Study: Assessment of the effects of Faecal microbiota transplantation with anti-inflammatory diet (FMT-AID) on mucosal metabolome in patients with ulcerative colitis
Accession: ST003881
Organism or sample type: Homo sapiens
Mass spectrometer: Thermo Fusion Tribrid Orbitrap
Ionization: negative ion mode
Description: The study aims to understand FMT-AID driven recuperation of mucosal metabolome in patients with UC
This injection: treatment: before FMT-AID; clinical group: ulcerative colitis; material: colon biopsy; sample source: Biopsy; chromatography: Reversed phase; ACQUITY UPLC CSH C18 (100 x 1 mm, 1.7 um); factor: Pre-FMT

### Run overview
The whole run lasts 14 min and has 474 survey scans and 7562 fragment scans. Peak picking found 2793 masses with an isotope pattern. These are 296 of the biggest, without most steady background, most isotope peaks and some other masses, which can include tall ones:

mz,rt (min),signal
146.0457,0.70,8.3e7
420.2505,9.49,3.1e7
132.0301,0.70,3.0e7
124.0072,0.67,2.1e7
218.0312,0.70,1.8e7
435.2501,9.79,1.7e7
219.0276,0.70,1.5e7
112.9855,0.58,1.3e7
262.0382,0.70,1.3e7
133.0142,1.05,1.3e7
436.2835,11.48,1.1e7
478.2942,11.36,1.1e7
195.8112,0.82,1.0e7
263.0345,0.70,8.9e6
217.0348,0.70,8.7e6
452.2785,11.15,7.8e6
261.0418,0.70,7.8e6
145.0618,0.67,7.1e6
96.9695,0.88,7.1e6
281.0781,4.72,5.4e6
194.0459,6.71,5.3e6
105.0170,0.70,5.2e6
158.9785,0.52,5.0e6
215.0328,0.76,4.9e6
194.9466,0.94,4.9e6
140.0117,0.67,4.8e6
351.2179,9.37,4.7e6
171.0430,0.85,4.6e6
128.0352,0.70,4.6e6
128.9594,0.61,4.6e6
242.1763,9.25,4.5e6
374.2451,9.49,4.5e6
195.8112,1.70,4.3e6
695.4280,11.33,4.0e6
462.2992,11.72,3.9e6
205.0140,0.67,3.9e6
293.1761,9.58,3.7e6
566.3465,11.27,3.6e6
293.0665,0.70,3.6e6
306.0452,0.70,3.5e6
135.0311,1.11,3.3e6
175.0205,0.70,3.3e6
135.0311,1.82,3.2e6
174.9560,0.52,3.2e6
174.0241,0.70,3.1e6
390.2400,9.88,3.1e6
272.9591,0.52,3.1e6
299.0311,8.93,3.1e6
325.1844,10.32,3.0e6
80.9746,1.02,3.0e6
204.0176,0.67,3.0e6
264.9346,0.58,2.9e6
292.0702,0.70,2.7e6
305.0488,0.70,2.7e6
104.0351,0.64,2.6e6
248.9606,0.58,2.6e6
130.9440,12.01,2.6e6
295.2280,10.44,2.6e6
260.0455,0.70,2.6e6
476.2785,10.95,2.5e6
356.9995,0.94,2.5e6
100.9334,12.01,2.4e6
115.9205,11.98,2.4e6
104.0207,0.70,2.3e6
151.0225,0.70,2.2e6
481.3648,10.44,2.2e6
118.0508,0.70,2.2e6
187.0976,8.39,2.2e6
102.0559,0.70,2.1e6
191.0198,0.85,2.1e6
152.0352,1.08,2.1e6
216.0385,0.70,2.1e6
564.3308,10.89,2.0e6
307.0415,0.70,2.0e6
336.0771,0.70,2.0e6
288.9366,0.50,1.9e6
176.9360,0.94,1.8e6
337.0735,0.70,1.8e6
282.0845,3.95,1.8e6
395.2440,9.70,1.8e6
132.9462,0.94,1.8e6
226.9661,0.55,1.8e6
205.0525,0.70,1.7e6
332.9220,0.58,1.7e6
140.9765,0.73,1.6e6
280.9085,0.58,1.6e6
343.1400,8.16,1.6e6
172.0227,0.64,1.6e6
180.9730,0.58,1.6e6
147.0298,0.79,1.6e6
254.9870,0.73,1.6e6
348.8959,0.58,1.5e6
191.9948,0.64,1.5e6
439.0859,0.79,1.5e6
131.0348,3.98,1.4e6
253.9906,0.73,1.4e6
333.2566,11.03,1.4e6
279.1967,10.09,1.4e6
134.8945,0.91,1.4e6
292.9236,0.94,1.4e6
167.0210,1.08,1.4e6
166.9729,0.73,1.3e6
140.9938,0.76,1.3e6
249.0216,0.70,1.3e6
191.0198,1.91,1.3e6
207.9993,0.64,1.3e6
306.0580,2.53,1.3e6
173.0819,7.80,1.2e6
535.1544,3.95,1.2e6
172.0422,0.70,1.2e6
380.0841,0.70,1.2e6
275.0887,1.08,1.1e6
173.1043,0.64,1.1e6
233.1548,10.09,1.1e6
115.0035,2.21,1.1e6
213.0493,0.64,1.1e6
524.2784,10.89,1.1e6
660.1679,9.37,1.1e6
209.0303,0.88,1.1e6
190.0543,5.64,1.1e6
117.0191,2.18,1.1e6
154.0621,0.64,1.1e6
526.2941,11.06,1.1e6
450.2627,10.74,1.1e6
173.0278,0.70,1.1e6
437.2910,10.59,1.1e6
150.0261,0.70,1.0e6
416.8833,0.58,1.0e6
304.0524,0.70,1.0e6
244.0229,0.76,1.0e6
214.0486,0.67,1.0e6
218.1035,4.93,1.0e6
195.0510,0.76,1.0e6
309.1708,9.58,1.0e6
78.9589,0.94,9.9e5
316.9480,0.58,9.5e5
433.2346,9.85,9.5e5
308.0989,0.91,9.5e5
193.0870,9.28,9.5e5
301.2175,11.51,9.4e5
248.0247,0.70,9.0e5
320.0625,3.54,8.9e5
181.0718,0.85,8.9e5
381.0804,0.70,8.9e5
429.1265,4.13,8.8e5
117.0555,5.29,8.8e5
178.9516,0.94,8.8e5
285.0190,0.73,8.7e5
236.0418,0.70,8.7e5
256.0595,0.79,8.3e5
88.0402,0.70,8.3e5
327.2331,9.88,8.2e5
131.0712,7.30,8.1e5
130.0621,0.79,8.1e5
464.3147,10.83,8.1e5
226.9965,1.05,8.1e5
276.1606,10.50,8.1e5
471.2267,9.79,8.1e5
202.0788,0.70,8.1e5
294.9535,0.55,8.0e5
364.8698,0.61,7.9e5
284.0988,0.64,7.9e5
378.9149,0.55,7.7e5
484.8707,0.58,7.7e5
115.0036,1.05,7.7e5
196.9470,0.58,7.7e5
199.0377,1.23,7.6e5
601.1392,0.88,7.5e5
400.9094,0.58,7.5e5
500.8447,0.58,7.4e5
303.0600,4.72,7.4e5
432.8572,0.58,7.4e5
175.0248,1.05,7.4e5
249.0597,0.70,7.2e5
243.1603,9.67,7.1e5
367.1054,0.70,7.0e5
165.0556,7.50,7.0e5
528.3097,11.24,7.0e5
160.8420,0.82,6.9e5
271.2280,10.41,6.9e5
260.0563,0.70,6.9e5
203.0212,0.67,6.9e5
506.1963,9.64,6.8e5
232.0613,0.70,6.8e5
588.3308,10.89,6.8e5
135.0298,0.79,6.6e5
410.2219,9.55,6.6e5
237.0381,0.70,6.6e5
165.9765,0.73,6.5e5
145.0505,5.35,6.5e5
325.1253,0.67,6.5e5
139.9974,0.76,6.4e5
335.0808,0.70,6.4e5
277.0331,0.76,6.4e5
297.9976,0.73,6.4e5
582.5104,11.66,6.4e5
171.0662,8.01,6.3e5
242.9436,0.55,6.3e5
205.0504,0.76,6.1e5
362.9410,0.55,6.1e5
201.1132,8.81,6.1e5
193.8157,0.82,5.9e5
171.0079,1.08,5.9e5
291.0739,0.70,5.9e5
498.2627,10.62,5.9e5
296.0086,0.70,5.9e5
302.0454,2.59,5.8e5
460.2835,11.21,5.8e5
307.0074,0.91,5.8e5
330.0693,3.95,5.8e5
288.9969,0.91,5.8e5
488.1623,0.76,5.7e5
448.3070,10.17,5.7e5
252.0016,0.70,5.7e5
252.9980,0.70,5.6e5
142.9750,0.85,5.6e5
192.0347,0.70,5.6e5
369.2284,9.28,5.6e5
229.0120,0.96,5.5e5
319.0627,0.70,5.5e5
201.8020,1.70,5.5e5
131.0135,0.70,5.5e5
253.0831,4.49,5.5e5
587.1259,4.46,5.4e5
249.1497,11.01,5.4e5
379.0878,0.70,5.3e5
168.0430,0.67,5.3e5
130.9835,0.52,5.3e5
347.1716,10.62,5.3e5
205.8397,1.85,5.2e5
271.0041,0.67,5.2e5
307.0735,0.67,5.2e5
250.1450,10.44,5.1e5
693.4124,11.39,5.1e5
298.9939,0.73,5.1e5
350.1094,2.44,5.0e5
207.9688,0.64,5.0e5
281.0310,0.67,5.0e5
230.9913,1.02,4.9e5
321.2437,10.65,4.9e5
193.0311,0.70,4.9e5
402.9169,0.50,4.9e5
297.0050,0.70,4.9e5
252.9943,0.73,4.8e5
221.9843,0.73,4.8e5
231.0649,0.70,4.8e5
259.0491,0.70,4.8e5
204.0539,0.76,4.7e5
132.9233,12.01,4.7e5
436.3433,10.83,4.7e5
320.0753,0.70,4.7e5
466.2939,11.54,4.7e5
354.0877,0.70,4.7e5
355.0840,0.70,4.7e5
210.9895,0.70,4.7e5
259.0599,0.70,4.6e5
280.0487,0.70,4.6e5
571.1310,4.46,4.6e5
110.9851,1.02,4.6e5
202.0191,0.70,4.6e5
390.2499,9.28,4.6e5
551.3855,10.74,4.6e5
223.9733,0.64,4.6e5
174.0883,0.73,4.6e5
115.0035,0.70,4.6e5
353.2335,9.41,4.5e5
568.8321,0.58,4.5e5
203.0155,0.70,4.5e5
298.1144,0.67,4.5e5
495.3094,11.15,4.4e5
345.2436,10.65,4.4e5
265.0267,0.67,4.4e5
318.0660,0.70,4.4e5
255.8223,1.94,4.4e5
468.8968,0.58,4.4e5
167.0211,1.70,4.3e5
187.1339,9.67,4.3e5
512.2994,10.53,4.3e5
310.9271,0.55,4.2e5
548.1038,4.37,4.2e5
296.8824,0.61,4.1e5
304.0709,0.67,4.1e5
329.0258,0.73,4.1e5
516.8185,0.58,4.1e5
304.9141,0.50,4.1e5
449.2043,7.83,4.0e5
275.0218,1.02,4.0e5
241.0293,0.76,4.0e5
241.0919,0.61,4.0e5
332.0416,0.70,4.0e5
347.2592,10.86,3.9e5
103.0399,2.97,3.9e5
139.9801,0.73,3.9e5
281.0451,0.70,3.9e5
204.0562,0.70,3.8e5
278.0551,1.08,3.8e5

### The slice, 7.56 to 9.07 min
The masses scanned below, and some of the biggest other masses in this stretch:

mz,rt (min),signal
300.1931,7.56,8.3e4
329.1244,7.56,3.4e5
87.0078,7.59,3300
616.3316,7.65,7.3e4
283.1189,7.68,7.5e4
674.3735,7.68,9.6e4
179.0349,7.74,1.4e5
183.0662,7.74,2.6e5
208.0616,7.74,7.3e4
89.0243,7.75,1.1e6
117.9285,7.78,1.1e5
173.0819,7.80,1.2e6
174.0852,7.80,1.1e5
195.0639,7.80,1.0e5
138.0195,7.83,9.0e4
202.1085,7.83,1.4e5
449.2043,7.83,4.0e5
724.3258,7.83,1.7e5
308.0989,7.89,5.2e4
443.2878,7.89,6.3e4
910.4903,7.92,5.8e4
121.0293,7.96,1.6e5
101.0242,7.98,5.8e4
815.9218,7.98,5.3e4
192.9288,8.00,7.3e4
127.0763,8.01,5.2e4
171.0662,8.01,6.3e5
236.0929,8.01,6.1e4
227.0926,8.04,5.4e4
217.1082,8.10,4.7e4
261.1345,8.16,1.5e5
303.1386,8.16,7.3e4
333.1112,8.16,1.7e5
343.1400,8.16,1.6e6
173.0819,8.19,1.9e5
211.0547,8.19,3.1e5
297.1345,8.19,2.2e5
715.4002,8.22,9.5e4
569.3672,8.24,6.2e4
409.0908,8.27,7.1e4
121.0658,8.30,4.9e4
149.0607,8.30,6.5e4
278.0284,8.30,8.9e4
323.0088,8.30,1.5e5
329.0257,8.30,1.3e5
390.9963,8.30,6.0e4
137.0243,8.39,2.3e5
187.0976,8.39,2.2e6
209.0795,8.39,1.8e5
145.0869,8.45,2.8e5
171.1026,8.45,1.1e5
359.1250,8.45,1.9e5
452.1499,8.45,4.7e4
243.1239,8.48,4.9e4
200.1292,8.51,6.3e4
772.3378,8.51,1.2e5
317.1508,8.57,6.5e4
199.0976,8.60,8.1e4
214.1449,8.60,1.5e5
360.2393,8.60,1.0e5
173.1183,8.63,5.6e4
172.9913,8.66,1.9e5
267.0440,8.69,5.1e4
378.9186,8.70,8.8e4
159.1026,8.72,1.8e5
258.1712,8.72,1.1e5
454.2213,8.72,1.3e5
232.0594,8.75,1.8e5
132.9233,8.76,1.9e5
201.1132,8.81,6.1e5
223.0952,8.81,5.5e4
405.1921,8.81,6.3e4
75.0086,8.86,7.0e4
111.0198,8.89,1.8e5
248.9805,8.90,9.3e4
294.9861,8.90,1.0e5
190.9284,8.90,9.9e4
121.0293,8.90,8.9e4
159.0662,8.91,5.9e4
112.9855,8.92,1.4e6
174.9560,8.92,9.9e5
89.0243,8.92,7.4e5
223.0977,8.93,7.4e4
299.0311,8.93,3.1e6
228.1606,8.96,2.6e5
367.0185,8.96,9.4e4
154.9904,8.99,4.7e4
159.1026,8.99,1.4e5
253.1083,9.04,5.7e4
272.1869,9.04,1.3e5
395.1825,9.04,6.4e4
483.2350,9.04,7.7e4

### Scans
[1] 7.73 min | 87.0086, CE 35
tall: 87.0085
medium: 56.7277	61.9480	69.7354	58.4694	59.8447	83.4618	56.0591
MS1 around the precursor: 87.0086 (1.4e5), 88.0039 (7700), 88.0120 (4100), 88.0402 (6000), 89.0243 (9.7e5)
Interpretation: Tentative composition C3H3O3-. A better scan would help confirm this. Some main peaks are unassigned, so the spectrum may be mixed.

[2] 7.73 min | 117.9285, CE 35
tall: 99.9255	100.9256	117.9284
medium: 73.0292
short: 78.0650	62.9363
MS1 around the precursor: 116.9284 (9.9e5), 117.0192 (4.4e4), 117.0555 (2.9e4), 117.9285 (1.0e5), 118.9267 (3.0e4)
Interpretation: Likely inorganic or metal-containing ion.

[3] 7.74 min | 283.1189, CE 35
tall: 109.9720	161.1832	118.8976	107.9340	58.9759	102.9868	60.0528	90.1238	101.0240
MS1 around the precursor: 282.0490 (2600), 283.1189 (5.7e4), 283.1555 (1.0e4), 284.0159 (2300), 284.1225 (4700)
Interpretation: Ion formula C14H19O6-; adduct and structure open. A better scan would help confirm this. Some main peaks are unassigned, so the spectrum may be mixed.

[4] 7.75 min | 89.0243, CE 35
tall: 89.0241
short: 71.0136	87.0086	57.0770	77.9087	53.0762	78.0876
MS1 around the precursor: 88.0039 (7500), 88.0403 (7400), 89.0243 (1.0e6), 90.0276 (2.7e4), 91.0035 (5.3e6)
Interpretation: Tentative composition C3H5O3-.

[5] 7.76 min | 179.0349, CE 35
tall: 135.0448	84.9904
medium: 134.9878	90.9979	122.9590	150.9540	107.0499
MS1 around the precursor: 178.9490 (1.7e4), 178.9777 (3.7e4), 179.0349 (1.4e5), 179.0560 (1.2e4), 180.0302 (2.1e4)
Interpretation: Ion C9H7O4-, likely [M-H]- of C9H8O4; structure open. Some main peaks are unassigned, so the spectrum may be mixed.

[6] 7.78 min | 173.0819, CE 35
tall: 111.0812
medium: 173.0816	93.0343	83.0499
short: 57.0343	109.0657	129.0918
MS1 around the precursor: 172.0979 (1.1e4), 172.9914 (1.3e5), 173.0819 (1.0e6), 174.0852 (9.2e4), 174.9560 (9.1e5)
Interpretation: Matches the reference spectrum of Suberic acid. Formula C8H14O4, ion [M-H]-, structure O=C(O)CCCCCCC(=O)O.
Fragment ions: 57.0343: C3H5O-; 83.0499: C5H7O- loss of C3H6O3; 109.0657: C7H9O- loss of CH2O2 + H2O; 111.0812: C7H11O- loss of CH2O3; 129.0918: C7H13O2- loss of CO2; 173.0816: precursor

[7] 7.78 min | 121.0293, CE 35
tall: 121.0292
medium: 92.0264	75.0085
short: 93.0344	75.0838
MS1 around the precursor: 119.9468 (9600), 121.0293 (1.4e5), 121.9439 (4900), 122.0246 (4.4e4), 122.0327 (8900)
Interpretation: [M-H]- of C7H6O2; a weak lead is 4-hydroxybenzaldehyde, O=Cc1ccc(O)cc1 or something close to it.
Ranked candidates for C7H6O2 [M-H]-: 4-hydroxybenzaldehyde, O=Cc1ccc(O)cc1: 0.25; 3-Hydroxybenzaldehyde, O=Cc1cccc(O)c1: 0.18; 3-(hydroxymethylidene)cyclopenta-1,4-diene-1-carbaldehyde, O=CC1=CC(=CO)C=C1: 0.04; none of these: 0.53
Fragment ions: 92.0264: C6H4O-•; 93.0344: C6H5O- loss of CO; 121.0292: precursor

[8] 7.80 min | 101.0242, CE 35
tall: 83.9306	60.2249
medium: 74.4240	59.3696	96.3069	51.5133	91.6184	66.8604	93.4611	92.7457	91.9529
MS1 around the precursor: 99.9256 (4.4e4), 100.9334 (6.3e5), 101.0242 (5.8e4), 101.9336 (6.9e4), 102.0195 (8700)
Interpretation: Tentative composition C4H5O3-. May be an in-source fragment. Some main peaks are unassigned, so the spectrum may be mixed. The spectrum may be mixed.

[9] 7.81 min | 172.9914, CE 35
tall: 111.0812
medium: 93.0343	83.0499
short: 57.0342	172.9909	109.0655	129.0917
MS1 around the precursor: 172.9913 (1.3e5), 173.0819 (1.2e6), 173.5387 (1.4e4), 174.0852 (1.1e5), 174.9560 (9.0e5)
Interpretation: Ion formula C6H5O4S-; adduct and structure open. Some main peaks are unassigned, so the spectrum may be mixed. The spectrum may be mixed.

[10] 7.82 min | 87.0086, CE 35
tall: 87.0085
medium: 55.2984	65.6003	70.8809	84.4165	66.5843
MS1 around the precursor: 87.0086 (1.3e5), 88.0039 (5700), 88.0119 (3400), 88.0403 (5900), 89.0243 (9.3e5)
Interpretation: Tentative composition C3H3O3-. A better scan would help confirm this. Some main peaks are unassigned, so the spectrum may be mixed.

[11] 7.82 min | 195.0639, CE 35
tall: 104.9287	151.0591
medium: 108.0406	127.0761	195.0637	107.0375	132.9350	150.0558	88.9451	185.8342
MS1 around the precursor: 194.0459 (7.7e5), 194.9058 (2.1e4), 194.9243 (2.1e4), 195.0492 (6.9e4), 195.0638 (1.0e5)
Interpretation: Elutes with scan 6, and together they fit one molecule, C8H14O4, as [M-H]- there and [M+Na-2H]- here. The ion is then C8H12NaO4-.

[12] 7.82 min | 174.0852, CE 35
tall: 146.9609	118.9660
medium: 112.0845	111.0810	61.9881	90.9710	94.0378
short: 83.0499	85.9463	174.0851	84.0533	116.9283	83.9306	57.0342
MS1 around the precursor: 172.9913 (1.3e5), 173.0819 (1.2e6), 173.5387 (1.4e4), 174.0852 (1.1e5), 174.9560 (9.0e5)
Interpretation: Ion formula C8H13O4-; adduct and structure open. What was isolated is the M+1 isotope of that ion.

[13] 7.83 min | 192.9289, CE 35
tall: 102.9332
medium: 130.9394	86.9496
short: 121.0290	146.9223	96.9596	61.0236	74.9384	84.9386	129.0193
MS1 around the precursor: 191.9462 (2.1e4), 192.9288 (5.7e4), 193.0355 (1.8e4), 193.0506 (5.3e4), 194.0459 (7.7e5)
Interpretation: Likely inorganic or metal-containing ion. The spectrum may be mixed.

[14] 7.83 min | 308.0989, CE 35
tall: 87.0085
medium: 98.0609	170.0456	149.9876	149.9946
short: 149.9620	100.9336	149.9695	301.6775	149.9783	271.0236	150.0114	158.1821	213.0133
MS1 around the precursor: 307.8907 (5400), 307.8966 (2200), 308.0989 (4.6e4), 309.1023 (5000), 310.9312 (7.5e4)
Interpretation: [M-H]- of C11H19NO9; best candidate, uncertain: N-acetylneuraminate, CC(=O)NC1C(O)CC(O)(C(=O)O)OC1C(O)C(O)CO. Likely class: Organooxygen compounds.
Ranked candidates for C11H19NO9 [M-H]-: N-acetylneuraminate, CC(=O)NC1C(O)CC(O)(C(=O)O)OC1C(O)C(O)CO: 0.66; Aceneuramic acid, CC(=O)NC(C(O)CC(=O)C(=O)O)C(O)C(O)C(O)CO: 0.06; none of these: 0.28
Fragment ions: 87.0085: C3H3O3-; 98.0609: C5H8NO-; 170.0456: C7H8NO4-

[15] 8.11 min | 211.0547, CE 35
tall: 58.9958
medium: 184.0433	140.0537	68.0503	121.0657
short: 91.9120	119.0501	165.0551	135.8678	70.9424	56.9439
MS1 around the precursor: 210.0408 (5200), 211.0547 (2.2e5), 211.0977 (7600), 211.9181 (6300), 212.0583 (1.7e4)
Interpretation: Ion formula C9H11N2O2S-; adduct and structure open. Likely class: Carboxylic acids and derivatives.
Fragment ions: 58.9958: C2H3S-; 68.0503: C4H6N-; 119.0501: C8H7O- loss of CH4N2OS; 121.0657: C8H9O- loss of CH2N2OS; 140.0537: C7H10NS- loss of C2HNO2; 184.0433: C8H10NO2S- loss of HCN

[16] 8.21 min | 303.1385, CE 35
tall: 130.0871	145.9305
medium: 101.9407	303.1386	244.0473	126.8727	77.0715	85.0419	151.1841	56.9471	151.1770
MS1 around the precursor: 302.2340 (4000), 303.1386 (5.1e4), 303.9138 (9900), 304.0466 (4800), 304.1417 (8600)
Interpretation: No confident formula. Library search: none.

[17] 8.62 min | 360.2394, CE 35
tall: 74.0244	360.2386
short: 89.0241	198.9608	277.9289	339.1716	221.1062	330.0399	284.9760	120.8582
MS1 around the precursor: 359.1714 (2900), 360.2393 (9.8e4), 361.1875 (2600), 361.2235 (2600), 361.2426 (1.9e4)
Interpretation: Tentative composition C18H34NO6-.
Fragment ions: 74.0244: C2H4NO2-; 89.0241: C3H5O3-; 360.2386: precursor

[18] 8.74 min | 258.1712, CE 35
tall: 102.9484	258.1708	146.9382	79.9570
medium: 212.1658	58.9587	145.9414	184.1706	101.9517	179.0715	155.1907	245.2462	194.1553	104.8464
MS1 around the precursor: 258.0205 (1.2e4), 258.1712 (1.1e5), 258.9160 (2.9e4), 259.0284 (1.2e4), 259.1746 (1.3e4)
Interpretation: Likely inorganic or metal-containing ion.

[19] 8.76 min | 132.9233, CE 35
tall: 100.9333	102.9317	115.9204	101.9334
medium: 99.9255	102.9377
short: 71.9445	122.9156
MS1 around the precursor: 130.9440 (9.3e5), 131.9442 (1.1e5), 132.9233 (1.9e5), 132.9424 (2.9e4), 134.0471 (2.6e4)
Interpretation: Likely inorganic or metal-containing ion.

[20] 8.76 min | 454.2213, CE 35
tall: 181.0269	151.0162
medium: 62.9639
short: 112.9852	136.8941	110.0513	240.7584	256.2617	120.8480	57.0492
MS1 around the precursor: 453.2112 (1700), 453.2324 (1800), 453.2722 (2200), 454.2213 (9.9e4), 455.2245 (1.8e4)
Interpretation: Tentative formulas, best first: C19H37NO9P- 0.89. If right, neutral C19H38NO9P, [M-H]-. Under C19H37NO9P-: fragments: 181.0269 C5H10O5P-, 151.0162 C4H8O4P-. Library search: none.

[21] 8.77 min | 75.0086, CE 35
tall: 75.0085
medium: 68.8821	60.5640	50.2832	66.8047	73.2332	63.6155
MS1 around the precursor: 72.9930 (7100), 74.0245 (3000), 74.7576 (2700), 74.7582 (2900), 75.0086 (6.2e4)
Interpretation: Ion formula C2H3O3-; adduct and structure open. May be an in-source fragment.

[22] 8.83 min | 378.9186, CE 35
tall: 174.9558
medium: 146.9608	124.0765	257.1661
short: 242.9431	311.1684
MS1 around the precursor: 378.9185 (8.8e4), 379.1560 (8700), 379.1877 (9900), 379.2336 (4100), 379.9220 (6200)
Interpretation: Likely inorganic or metal-containing ion.

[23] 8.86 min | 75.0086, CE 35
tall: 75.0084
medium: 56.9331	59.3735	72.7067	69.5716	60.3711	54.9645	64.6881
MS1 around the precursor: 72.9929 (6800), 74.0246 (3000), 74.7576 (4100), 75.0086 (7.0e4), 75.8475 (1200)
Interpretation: Ion formula C2H3O3-; adduct and structure open. May be an in-source fragment. Some main peaks are unassigned, so the spectrum may be mixed.

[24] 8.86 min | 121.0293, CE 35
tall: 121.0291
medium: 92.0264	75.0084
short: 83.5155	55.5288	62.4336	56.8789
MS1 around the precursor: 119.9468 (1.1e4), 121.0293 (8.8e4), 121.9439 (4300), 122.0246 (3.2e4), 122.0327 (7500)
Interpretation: [M-H]- of C7H6O2; a weak lead is 3-Hydroxybenzaldehyde, O=Cc1cccc(O)c1 or something close to it.
Ranked candidates for C7H6O2 [M-H]-: 3-Hydroxybenzaldehyde, O=Cc1cccc(O)c1: 0.15; 4-hydroxybenzaldehyde, O=Cc1ccc(O)cc1: 0.15; 3-(hydroxymethylidene)cyclopenta-1,4-diene-1-carbaldehyde, O=CC1=CC(=CO)C=C1: 0.03; none of these: 0.67
Fragment ions: 92.0264: C6H4O-•; 121.0291: precursor

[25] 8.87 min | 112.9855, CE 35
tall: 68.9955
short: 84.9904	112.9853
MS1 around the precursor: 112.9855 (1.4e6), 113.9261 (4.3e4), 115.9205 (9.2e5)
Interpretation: Likely Trifluoroacetic acid, O=C(O)C(F)(F)F (C2HF3O2, [M-H]-).
Ranked candidates for C2HF3O2 [M-H]-: Trifluoroacetic acid, O=C(O)C(F)(F)F: 0.81; none of these: 0.19
Fragment ions: 68.9955: CF3- loss of CO2; 84.9904: CF3O- loss of CO; 112.9853: precursor

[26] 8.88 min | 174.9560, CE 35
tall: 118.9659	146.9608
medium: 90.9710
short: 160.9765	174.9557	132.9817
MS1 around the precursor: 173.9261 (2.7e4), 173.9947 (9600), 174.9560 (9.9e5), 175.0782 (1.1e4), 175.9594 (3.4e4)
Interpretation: Reads as calcium adduct ion (CaC3H3O6-).

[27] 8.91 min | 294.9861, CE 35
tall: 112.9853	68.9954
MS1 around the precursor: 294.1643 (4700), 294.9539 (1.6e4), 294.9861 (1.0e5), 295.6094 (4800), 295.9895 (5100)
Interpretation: Likely inorganic or metal-containing ion.

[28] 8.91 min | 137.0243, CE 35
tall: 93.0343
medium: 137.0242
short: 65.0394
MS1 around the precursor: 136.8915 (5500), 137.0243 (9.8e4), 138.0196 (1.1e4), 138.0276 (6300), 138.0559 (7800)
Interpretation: Ion C7H5O3-, likely [M-H]- of C7H6O3; structure open.
Ranked candidates for C7H6O3 [M-H]-: Salicylic acid, O=C(O)c1ccccc1O: 0.36; 4-Hydroxybenzoic acid, O=C(O)c1ccc(O)cc1: 0.09; 3-hydroxybenzoic acid, O=C(O)c1cccc(O)c1: 0.06; none of these: 0.49
Fragment ions: 65.0394: C5H5- loss of C2O3; 93.0343: C6H5O- loss of CO2; 137.0242: precursor

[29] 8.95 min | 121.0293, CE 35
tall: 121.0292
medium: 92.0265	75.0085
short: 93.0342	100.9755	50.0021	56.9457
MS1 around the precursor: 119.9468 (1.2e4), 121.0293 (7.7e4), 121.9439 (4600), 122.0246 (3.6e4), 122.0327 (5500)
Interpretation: [M-H]- of C7H6O2; best candidate, uncertain: 4-hydroxybenzaldehyde, O=Cc1ccc(O)cc1. A better scan would help confirm this.
Ranked candidates for C7H6O2 [M-H]-: 4-hydroxybenzaldehyde, O=Cc1ccc(O)cc1: 0.61; 3-Hydroxybenzaldehyde, O=Cc1cccc(O)c1: 0.17; none of these: 0.22
Fragment ions: 92.0265: C6H4O-•; 93.0342: C6H5O- loss of CO; 121.0292: precursor

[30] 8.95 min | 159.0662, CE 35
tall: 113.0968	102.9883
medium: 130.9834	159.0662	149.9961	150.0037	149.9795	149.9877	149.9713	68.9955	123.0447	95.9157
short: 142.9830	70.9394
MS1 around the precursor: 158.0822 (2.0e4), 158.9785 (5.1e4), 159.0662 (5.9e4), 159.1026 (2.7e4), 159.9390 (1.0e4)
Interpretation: Tentative composition C7H11O4-. A better scan would help confirm this. Some main peaks are unassigned, so the spectrum may be mixed. The spectrum may be mixed.

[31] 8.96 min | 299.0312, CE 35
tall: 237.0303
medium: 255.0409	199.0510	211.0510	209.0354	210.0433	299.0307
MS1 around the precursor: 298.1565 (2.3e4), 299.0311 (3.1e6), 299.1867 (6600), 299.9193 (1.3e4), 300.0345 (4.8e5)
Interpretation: [M-H]- of C14H8N2O6; best candidate, uncertain: Cinnabarinic acid, Nc1c(C(=O)O)c2nc3c(C(=O)O)cccc3oc-2cc1=O.
Ranked candidates for C14H8N2O6 [M-H]-: Cinnabarinic acid, Nc1c(C(=O)O)c2nc3c(C(=O)O)cccc3oc-2cc1=O: 0.51; none of these: 0.49
Fragment ions: 199.0510: C11H7N2O2- loss of C3O4; 211.0510: C12H7N2O2- loss of C2O4; 255.0409: C13H7N2O4- loss of CO2; 299.0307: precursor

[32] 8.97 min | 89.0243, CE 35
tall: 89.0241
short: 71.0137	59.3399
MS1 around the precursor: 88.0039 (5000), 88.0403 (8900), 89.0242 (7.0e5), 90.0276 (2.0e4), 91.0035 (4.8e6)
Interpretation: [M-H]- of C3H6O3; best candidate, uncertain: Lactic acid, CC(O)C(=O)O. A better scan would help confirm this.
Ranked candidates for C3H6O3 [M-H]-: Lactic acid, CC(O)C(=O)O: 0.67; Dihydroxyacetone, O=C(CO)CO: 0.07; none of these: 0.26
Fragment ions: 71.0137: C3H3O2- loss of H2O; 89.0241: precursor

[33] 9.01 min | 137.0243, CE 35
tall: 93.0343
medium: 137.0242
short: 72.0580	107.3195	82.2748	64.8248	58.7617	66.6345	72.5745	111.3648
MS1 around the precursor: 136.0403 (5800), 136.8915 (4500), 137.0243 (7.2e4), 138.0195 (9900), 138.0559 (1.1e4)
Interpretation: Ion C7H5O3-, likely [M-H]- of C7H6O3; structure open. A better scan would help confirm this.
Ranked candidates for C7H6O3 [M-H]-: Salicylic acid, O=C(O)c1ccccc1O: 0.43; 4-Hydroxybenzoic acid, O=C(O)c1ccc(O)cc1: 0.09; 3-hydroxybenzoic acid, O=C(O)c1cccc(O)c1: 0.05; none of these: 0.43
Fragment ions: 93.0343: C6H5O- loss of CO2; 137.0242: precursor

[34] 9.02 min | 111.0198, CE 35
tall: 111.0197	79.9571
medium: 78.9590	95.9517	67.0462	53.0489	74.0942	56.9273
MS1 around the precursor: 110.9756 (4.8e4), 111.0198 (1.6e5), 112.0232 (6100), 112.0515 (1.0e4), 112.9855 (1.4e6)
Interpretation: Likely inorganic or metal-containing ion.

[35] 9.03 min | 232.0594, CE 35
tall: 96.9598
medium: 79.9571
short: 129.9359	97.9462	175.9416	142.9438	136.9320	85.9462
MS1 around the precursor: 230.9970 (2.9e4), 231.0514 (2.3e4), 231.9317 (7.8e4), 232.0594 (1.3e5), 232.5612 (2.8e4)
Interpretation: Likely inorganic or metal-containing ion.

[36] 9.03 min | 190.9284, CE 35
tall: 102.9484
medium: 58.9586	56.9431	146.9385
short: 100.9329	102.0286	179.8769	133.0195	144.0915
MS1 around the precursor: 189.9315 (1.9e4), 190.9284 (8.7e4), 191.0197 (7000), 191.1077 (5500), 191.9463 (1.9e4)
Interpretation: Likely inorganic or metal-containing ion.

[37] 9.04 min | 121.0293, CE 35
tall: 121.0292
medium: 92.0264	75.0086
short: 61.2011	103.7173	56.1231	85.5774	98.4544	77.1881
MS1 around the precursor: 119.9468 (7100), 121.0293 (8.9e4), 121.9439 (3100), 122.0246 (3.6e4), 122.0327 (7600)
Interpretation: [M-H]- of C7H6O2; a weak lead is 4-hydroxybenzaldehyde, O=Cc1ccc(O)cc1 or something close to it.

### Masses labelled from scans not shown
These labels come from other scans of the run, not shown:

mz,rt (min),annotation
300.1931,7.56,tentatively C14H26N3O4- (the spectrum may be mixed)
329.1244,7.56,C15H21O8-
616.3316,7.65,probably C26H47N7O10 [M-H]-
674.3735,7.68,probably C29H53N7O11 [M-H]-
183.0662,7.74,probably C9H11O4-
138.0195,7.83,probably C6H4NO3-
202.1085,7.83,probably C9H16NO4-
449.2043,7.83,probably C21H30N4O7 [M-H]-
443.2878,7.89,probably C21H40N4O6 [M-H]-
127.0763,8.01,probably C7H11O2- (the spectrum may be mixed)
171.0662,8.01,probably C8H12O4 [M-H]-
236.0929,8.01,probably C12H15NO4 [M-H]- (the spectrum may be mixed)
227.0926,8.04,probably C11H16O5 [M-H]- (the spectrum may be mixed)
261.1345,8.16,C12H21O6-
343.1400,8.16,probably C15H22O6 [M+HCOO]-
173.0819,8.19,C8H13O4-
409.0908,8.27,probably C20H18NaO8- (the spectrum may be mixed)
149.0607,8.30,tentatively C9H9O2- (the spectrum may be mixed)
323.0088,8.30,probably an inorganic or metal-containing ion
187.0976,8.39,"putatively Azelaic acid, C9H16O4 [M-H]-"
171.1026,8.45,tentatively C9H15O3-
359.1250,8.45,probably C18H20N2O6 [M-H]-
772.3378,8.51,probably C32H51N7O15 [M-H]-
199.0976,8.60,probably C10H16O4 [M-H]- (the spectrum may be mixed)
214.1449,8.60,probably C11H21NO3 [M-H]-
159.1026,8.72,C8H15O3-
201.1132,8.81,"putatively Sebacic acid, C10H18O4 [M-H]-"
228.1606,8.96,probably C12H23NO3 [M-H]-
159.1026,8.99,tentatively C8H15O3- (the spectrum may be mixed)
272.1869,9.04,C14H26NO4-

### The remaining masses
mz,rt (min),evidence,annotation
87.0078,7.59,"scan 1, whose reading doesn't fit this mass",unknown
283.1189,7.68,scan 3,probably C14H19O6- (the spectrum may be mixed)
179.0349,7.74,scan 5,probably C9H8O4 [M-H]- (the spectrum may be mixed)
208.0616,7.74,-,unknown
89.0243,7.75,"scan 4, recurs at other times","tentatively C3H5O3- (perhaps background, or a peak's tail)"
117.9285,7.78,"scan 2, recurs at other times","probably an inorganic or metal-containing ion (perhaps background, or a peak's tail)"
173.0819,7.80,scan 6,"putatively Suberic acid, C8H14O4 [M-H]-"
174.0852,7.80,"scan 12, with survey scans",probably an isotope peak of 173.0819
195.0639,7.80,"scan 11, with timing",probably [M+Na-2H]- of the molecule that gives 173.0819 (putatively Suberic acid)
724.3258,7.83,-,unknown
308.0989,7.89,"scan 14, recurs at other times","tentatively N-acetylneuraminate, C11H19NO9 [M-H]- (perhaps background, or a peak's tail)"
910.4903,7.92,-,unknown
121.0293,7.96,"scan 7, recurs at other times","tentatively 4-hydroxybenzaldehyde or an isomer, C7H6O2 [M-H]- (perhaps background, or a peak's tail)"
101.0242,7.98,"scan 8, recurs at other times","tentatively C4H5O3- (the spectrum may be mixed) (perhaps background, or a peak's tail)"
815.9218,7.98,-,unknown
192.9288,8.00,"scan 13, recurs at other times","probably an inorganic or metal-containing ion (perhaps background, or a peak's tail)"
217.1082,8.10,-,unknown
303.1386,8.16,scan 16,unknown
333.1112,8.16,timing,probably [M+Cl]- of the molecule that gives 343.1400 (C15H22O6)
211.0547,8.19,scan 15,C9H11N2O2S-
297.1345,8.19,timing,probably [M-H]- of the molecule that gives 343.1400 (C15H22O6)
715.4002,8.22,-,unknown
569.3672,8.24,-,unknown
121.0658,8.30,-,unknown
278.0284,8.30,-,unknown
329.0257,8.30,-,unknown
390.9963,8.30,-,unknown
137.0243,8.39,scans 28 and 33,probably C7H6O3 [M-H]-
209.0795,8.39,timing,probably [M+Na-2H]- of the molecule that gives 187.0976 (putatively Azelaic acid)
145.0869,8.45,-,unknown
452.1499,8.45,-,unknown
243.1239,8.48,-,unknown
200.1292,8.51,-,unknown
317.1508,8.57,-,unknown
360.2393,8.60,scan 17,tentatively C18H34NO6-
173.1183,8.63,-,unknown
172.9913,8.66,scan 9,probably C6H5O4S- (the spectrum may be mixed)
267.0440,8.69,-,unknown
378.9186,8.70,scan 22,probably an inorganic or metal-containing ion
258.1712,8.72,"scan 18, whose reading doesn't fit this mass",unknown
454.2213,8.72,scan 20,unknown
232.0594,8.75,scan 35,probably an inorganic or metal-containing ion
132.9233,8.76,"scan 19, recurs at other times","probably an inorganic or metal-containing ion (perhaps background, or a peak's tail)"
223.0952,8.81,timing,probably [M+Na-2H]- of the molecule that gives 201.1132 (putatively Sebacic acid)
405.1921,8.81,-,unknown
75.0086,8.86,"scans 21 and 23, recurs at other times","probably C2H3O3- (perhaps background, or a peak's tail)"
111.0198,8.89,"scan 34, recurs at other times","probably an inorganic or metal-containing ion (perhaps background, or a peak's tail)"
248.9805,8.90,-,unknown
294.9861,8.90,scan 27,probably an inorganic or metal-containing ion
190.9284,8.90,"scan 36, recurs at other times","probably an inorganic or metal-containing ion (perhaps background, or a peak's tail)"
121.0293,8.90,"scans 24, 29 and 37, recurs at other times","tentatively 3-Hydroxybenzaldehyde or an isomer, C7H6O2 [M-H]- (perhaps background, or a peak's tail)"
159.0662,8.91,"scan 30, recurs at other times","tentatively C7H11O4- (the spectrum may be mixed) (perhaps background, or a peak's tail)"
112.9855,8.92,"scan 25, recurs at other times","likely Trifluoroacetic acid, C2HF3O2 [M-H]-, usually a lab contaminant (perhaps background, or a peak's tail)"
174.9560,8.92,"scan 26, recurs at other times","probably a calcium adduct ion (perhaps background, or a peak's tail)"
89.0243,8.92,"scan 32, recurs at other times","tentatively Lactic acid, C3H6O3 [M-H]- (perhaps background, or a peak's tail)"
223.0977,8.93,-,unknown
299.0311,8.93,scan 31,"tentatively Cinnabarinic acid, C14H8N2O6 [M-H]-"
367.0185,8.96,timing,probably [M-H+HCOONa]- of the molecule that gives 299.0311 (tentatively Cinnabarinic acid)
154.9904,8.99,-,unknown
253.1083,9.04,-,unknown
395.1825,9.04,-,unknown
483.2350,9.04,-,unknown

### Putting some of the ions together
- At 7.80 min, 2 masses probably come from one molecule, putatively Suberic acid (C8H14O4): 173.0819 [M-H]- and 195.0639 [M+Na-2H]-.
- At 8.16 min, 3 masses probably come from one molecule, C15H22O6: 343.1400 [M+HCOO]-, 297.1345 [M-H]- and 333.1112 [M+Cl]-.
- At 8.39 min, 2 masses probably come from one molecule, putatively Azelaic acid (C9H16O4): 187.0976 [M-H]- and 209.0795 [M+Na-2H]-.
- At 8.81 min, 2 masses probably come from one molecule, putatively Sebacic acid (C10H18O4): 201.1132 [M-H]- and 223.0952 [M+Na-2H]-.
- At 8.93 min, 2 masses probably come from one molecule, tentatively Cinnabarinic acid (C14H8N2O6): 299.0311 [M-H]- and 367.0185 [M-H+HCOONa]-.